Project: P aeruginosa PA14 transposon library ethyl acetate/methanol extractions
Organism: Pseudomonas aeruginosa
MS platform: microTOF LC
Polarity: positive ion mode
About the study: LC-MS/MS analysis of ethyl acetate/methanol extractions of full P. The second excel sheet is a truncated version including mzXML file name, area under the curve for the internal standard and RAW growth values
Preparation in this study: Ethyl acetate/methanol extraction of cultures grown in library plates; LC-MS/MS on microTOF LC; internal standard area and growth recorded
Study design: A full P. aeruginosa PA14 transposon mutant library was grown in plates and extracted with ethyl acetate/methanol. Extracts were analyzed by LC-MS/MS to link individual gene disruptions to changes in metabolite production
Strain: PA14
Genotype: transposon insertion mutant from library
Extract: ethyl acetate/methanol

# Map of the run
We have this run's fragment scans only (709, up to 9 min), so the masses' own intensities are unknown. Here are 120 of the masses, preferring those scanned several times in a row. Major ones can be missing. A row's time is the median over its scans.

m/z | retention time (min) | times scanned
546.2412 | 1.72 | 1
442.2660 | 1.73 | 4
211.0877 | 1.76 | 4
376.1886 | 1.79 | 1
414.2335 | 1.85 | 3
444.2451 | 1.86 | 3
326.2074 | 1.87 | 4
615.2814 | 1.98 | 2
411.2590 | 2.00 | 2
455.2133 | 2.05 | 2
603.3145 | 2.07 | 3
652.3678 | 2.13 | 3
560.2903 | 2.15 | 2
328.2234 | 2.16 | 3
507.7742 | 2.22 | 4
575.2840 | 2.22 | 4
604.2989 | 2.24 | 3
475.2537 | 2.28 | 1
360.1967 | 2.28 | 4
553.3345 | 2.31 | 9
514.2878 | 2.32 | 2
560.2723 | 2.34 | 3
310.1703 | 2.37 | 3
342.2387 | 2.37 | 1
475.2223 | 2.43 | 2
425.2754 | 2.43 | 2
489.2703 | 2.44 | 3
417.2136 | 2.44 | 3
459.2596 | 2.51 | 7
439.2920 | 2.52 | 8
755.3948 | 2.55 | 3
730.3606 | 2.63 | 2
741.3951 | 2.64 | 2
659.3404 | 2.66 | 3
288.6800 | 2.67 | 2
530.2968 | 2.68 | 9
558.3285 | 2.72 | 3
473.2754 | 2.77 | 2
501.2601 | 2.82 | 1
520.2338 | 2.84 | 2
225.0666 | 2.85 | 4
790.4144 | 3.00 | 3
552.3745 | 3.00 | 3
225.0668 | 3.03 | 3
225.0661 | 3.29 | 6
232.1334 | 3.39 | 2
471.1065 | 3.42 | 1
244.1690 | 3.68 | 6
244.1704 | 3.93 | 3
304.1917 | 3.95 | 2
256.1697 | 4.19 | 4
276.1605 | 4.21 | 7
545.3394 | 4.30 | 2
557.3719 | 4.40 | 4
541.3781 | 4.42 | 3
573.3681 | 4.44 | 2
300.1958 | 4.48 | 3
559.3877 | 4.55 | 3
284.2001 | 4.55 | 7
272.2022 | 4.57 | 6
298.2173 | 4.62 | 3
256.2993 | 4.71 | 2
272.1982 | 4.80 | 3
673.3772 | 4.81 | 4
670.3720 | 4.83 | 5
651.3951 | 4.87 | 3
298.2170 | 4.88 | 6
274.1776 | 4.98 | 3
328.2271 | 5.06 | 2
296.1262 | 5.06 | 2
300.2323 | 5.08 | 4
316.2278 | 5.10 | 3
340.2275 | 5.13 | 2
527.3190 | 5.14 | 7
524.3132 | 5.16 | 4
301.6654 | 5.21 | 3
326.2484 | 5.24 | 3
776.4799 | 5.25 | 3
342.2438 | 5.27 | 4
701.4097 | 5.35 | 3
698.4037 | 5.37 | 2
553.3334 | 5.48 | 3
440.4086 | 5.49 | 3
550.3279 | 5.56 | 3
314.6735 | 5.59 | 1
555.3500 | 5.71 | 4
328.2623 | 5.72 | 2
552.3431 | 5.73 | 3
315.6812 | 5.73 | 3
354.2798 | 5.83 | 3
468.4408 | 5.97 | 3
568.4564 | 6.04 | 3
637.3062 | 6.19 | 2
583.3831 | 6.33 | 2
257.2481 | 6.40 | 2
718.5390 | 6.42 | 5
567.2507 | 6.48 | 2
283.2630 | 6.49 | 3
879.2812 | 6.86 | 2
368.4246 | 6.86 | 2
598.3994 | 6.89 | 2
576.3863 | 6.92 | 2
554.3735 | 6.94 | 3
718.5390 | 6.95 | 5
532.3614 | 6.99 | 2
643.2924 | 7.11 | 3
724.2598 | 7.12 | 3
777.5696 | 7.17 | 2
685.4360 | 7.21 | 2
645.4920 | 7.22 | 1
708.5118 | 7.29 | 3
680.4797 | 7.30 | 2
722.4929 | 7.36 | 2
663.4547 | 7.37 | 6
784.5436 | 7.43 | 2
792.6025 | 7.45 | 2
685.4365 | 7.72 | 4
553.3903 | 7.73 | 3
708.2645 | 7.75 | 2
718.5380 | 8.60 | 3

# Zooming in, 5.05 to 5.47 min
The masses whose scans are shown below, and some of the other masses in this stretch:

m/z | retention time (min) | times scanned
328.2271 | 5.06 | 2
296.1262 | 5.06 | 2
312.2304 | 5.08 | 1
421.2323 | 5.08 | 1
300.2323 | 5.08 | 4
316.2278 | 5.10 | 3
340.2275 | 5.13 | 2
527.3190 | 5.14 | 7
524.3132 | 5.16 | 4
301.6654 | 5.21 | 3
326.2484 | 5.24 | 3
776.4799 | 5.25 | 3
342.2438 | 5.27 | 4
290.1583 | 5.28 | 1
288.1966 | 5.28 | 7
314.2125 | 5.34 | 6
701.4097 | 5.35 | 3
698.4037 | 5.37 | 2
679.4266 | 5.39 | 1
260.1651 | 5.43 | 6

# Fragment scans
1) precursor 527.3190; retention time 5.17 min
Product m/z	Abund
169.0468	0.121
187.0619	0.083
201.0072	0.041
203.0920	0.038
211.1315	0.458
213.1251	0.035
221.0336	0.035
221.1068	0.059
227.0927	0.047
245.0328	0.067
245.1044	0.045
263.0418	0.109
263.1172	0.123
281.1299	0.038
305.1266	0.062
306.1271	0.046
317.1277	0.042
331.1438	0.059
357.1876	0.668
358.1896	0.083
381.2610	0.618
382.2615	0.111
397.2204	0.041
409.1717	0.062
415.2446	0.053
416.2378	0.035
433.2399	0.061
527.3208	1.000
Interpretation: Likely Rha-C10-C10, CCCCCCCC(CC(=O)O)OC(=O)CC(CCCCCCC)OC1OC(C)C(O)C(O)C1O or a close isomer (C26H48O9, [M+Na]+). (p = 0.77).
Fragment ions:
- 169.0468 C6H10NaO4+
- 187.0619 C8H11O5+
- 203.0920 C9H15O5+
- 227.0927 C11H15O5+
- 245.1044 C11H17O6+
- 305.1266 C13H21O8+
- 381.2610 C20H38NaO5+
- 397.2204 C19H34NaO7+
- 527.3208 C26H48NaO9+ (precursor)

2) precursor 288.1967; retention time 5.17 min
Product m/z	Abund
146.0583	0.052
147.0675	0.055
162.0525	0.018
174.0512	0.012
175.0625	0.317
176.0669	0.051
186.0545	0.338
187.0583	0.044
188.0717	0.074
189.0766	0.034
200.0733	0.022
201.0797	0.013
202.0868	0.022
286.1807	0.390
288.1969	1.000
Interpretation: The ion is C18H26NO2+.

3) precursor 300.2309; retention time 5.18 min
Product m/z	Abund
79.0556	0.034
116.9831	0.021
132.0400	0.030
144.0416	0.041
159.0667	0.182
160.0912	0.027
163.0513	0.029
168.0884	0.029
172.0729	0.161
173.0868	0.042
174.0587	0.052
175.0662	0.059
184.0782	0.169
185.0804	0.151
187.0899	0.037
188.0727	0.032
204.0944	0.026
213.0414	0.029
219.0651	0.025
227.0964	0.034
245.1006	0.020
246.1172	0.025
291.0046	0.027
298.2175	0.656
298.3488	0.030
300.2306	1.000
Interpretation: Tentative composition C20H30NO+. A better scan would help confirm this.

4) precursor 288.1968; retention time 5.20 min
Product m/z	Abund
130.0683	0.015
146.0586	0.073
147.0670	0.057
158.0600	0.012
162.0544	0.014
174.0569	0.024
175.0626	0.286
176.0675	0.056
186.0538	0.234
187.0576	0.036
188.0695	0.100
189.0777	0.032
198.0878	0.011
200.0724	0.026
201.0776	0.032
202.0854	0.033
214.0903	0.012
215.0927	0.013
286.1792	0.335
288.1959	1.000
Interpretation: The ion is C18H26NO2+.

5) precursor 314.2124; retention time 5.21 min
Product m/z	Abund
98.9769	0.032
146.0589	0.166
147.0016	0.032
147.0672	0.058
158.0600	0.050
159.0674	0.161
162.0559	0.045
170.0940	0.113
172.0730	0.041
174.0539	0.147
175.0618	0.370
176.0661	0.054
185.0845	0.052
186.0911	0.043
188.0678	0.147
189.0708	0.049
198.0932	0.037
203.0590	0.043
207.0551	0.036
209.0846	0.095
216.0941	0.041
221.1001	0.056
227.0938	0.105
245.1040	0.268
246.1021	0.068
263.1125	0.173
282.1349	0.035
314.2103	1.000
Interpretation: Tentative composition C20H28NO2+.

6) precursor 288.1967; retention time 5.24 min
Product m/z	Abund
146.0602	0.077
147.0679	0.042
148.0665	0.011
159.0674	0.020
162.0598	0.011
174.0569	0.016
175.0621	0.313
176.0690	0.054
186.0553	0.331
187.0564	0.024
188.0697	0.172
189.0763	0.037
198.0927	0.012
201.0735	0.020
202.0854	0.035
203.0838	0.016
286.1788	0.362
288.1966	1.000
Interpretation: The ion is C18H26NO2+. (p = 1.00).
Fragment ions:
- 146.0602 C9H8NO+
- 174.0569 C10H8NO2+
- 176.0690 C10H10NO2+
- 188.0697 C11H10NO2+
- 202.0854 C12H12NO2+ (C6H14 lost)
- 288.1966 C18H26NO2+ (precursor)

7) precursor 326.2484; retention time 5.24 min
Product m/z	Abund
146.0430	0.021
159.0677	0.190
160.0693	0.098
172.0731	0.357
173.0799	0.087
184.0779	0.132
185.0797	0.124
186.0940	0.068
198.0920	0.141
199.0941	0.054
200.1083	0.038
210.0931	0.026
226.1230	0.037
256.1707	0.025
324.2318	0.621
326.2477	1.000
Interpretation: Ion C22H32NO+, likely [M+H]+ of C22H31NO; structure open.

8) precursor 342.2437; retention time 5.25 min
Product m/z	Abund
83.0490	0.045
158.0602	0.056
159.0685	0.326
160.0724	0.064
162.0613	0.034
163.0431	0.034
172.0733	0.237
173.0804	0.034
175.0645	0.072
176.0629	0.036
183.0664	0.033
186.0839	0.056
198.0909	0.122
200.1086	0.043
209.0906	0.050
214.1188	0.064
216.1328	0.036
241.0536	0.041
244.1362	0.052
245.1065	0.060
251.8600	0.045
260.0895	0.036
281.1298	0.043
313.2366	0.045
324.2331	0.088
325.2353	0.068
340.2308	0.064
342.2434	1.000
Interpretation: The ion is C22H32NO2+.

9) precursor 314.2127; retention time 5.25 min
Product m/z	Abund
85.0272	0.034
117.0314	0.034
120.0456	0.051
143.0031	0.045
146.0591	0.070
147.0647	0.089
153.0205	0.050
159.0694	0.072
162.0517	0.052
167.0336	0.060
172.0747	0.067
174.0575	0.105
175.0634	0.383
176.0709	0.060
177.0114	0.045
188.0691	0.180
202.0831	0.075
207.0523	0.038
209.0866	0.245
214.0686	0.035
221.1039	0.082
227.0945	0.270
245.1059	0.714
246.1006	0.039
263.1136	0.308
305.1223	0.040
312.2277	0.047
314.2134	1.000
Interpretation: Probably not a sample metabolite as such: calcium adduct ion, CaC16H34O3+. (p = 0.52)

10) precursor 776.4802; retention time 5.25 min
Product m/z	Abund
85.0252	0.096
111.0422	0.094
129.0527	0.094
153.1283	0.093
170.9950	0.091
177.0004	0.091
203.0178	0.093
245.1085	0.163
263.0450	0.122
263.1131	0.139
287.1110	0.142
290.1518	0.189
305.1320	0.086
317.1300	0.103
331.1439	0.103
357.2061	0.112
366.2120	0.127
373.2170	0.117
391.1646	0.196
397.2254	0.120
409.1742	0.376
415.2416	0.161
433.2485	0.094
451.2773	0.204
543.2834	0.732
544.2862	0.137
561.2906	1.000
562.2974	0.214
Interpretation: Tentative composition C39H70NO14+. (p = 0.55).
Fragment ions:
- 111.0422 C6H7O2+
- 129.0527 C6H9O3+
- 153.1283 C10H17O+
- 203.0178 C7H7O7+
- 263.1131 C11H19O7+
- 287.1110 C13H19O7+
- 290.1518 C20H20NO+
- 305.1320 C24H17+
- 317.1300 C25H17+
- 357.2061 C22H29O4+
- 366.2120 C16H32NO8+
- 373.2170 C26H29O2+
- 415.2416 C32H31+
- 543.2834 C27H43O11+
- 561.2906 C27H45O12+

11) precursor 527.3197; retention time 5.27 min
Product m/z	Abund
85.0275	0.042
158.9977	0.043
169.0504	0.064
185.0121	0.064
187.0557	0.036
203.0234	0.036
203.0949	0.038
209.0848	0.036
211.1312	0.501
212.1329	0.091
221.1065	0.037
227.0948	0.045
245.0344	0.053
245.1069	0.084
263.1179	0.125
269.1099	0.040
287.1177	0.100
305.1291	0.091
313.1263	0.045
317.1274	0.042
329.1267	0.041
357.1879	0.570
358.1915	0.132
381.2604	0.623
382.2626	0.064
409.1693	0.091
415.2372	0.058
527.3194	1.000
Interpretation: Likely Rha-C10-C10, CCCCCCCC(CC(=O)O)OC(=O)CC(CCCCCCC)OC1OC(C)C(O)C(O)C1O or a close isomer (C26H48O9, [M+Na]+). (p = 0.74).
Fragment ions:
- 169.0504 C8H9O4+
- 313.1263 C13H22NaO7+
- 381.2604 C20H38NaO5+
- 415.2372 C21H35O8+
- 527.3194 C26H48NaO9+ (precursor)

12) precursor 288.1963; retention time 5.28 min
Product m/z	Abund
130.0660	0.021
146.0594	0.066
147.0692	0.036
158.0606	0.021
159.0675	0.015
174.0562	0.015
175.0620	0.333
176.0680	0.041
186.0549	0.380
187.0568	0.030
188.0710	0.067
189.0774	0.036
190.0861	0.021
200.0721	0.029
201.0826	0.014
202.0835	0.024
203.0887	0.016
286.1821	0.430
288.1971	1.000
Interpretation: The ion is C18H26NO2+.

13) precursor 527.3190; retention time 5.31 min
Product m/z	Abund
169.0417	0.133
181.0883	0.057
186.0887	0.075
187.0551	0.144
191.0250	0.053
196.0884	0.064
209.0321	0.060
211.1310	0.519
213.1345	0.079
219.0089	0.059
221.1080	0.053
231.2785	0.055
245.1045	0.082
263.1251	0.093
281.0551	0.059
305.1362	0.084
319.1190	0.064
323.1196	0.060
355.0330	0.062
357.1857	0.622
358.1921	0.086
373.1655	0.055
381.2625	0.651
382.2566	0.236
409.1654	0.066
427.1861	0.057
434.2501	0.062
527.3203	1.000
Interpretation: Tentatively Rha-C10-C10, CCCCCCCC(CC(=O)O)OC(=O)CC(CCCCCCC)OC1OC(C)C(O)C(O)C1O or a related isomer (C26H48O9, [M+Na]+). (p = 0.52).
Fragment ions:
- 245.1045 C11H17O6+
- 357.1857 C16H30NaO7+
- 527.3203 C26H48NaO9+ (precursor)

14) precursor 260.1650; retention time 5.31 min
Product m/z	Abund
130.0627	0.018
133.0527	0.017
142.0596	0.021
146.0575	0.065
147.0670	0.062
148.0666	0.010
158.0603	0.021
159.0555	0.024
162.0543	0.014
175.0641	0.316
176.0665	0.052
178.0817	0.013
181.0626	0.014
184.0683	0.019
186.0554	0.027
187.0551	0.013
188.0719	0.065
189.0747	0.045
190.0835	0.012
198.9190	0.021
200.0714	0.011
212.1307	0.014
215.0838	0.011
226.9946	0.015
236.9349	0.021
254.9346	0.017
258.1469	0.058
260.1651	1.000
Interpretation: Ion C16H22NO2+, likely [M+H]+ of C16H21NO2; structure open. A better scan would help confirm this. (p = 0.81).
Possible structures for C16H21NO2 [M+H]+ (probability):
- 2-heptyl-3-hydroxy-4(1H)-Quinolone, CCCCCCCc1nc2ccccc2c(O)c1O (0.29)
- not listed (0.71)
Fragment ions:
- 158.0603 C10H8NO+
- 162.0543 C9H8NO2+ (C7H14 lost)
- 188.0719 C11H10NO2+ (C5H12 lost)
- 260.1651 C16H22NO2+ (precursor)

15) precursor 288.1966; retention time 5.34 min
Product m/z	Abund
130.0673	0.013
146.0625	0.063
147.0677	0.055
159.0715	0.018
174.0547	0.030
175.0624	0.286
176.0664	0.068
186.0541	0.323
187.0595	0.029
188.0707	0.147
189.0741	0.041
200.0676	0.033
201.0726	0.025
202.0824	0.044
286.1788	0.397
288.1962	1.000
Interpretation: The ion is C18H26NO2+.

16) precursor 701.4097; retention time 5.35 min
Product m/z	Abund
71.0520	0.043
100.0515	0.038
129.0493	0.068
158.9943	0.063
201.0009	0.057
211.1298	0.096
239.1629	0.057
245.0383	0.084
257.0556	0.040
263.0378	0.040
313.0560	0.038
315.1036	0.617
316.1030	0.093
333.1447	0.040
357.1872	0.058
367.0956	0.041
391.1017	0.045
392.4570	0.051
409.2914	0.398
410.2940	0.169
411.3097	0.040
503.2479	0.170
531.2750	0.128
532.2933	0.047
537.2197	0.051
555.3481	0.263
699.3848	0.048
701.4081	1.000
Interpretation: Tentative composition C34H62NaO13+. (p = 0.59).
Possible structures for C34H62O13 [M+Na]+ (probability):
- CCCCCCCCCC(CC(=O)O)OC(=O)CC(CCCCCCC)OC1OC(C)C(O)C(O)C1OC1OC(C)C(O)C(O)C1O (0.07)
- CCCCCCCCCC(CC(=O)O)OC(=O)CC(CCCCCCC)OC1OC(C)C(O)C(O)C1(O)C1OC(C)C(O)C(O)C1O (0.04)
- CCCCCCCCCC(CC(=O)OC(CCCCCCC)CC(=O)O)OC1OC(C)C(O)C(O)C1OC1OC(C)C(O)C(O)C1O (0.03)
- not listed (0.86)
Fragment ions:
- 158.9943 C5H3O6+
- 211.1298 C10H20NaO3+
- 555.3481 C28H52NaO9+
- 701.4081 C34H62NaO13+ (precursor)

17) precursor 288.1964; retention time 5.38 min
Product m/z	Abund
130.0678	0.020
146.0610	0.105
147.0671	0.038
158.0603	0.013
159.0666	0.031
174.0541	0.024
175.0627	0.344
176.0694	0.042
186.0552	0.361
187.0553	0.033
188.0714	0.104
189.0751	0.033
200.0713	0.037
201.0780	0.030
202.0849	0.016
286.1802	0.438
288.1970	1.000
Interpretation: Probably not a sample metabolite as such: calcium adduct ion, CaC17H30N+. (p = 0.56)

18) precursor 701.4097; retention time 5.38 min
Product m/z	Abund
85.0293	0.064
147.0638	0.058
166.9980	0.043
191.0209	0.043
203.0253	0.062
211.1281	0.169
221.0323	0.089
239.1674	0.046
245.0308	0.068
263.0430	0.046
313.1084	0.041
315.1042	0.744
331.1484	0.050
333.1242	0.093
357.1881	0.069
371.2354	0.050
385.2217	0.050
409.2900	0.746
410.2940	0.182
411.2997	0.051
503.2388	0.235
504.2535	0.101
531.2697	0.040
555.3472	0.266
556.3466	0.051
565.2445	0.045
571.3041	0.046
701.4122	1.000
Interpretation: Ion C34H62NaO13+, likely [M+Na]+ of C34H62O13; structure open. (p = 0.91).
Fragment ions:
- 85.0293 C4H5O2+
- 147.0638 C6H11O4+
- 211.1281 C10H20NaO3+
- 245.0308 C9H9O8+
- 313.1084 C18H17O5+
- 555.3472 C28H52NaO9+
- 571.3041 C27H48NaO11+
- 701.4122 C34H62NaO13+ (precursor)

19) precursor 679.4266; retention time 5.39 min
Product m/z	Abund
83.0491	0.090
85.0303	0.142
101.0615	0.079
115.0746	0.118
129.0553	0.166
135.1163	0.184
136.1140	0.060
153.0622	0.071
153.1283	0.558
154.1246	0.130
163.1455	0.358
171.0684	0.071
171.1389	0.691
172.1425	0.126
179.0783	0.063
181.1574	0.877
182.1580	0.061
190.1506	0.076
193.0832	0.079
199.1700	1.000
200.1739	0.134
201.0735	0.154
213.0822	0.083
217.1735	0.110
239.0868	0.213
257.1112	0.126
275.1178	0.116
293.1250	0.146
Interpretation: Appears at about the same time as scan 18, and the two masses fit one molecule, C34H62O13, as [M+Na]+ there and [M+H]+ here. Tentatively CCCCCCCCCC(CC(=O)OC(CCCCCCC)CC(=O)O)OC1OC(C)C(O)C(O)C1OC1OC(C)C(O)C(O)C1O or a related isomer (C34H62O13, [M+H]+). (p = 0.52).
Possible structures for C34H62O13 [M+H]+ (probability):
- CCCCCCCCCC(CC(=O)OC(CCCCCCC)CC(=O)O)OC1OC(C)C(O)C(O)C1OC1OC(C)C(O)C(O)C1O (0.17)
- CCCCCCCCCC(CC(=O)O)OC(=O)CC(CCCCCCC)OC1OC(C)C(O)C(O)C1OC1OC(C)C(O)C(O)C1O (0.14)
- not listed (0.69)
Fragment ions:
- 83.0491 C5H7O+
- 85.0303 C4H5O2+
- 101.0615 C5H9O2+
- 115.0746 C6H11O2+
- 129.0553 C6H9O3+
- 135.1163 C10H15+
- 153.1283 C10H17O+
- 171.1389 C10H19O2+
- 181.1574 C12H21O+
- 199.1700 C12H23O2+
- 201.0735 C9H13O5+
- 239.0868 C19H11+
- 293.1250 C12H21O8+

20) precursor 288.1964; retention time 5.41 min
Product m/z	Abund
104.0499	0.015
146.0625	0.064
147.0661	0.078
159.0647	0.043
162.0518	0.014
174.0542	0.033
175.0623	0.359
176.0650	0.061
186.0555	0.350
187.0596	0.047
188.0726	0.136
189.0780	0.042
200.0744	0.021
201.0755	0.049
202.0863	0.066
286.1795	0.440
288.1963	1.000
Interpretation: The ion is C18H26NO2+.

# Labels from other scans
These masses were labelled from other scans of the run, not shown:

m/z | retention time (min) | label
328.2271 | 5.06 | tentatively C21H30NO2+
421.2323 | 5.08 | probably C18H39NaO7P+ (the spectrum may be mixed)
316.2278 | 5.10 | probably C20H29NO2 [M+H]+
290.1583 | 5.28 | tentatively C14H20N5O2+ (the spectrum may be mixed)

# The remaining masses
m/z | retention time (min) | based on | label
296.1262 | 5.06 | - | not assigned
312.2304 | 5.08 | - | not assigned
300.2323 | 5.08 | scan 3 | tentatively C20H30NO+
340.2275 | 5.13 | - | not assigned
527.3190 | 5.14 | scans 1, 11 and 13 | likely Rha-C10-C10 or an isomer, C26H48O9 [M+Na]+
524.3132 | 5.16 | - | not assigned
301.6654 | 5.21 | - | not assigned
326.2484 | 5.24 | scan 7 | probably C22H31NO [M+H]+
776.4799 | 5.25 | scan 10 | tentatively C39H70NO14+
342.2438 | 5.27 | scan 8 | probably C22H32NO2+
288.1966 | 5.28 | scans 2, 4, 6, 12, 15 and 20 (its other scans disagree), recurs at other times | probably C18H26NO2+ (perhaps background, or a peak's tail)
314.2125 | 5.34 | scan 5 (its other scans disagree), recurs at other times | tentatively C20H28NO2+ (perhaps background, or a peak's tail)
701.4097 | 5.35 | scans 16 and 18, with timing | probably [M+Na]+ of the molecule that gives 679.4266 (C34H62O13)
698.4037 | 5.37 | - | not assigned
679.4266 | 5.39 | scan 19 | tentatively CCCCCCCCCC(CC(=O)OC(CCCCCCC)CC(=O)O)OC1OC(C)C(O)C(O)C1OC1OC(C)C(O)C(O)C1O or an isomer, C34H62O13 [M+H]+
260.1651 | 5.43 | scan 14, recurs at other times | probably C16H21NO2 [M+H]+ (perhaps background, or a peak's tail)

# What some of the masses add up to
- At 5.39 min, 2 masses probably come from one molecule, tentatively CCCCCCCCCC(CC(=O)OC(CCCCCCC)CC(=O)O)OC1OC(C)C(O)C(O)C1OC1OC(C)C(O)C(O)C1O or an isomer (C34H62O13): 679.4266 [M+H]+ and 701.4097 [M+Na]+.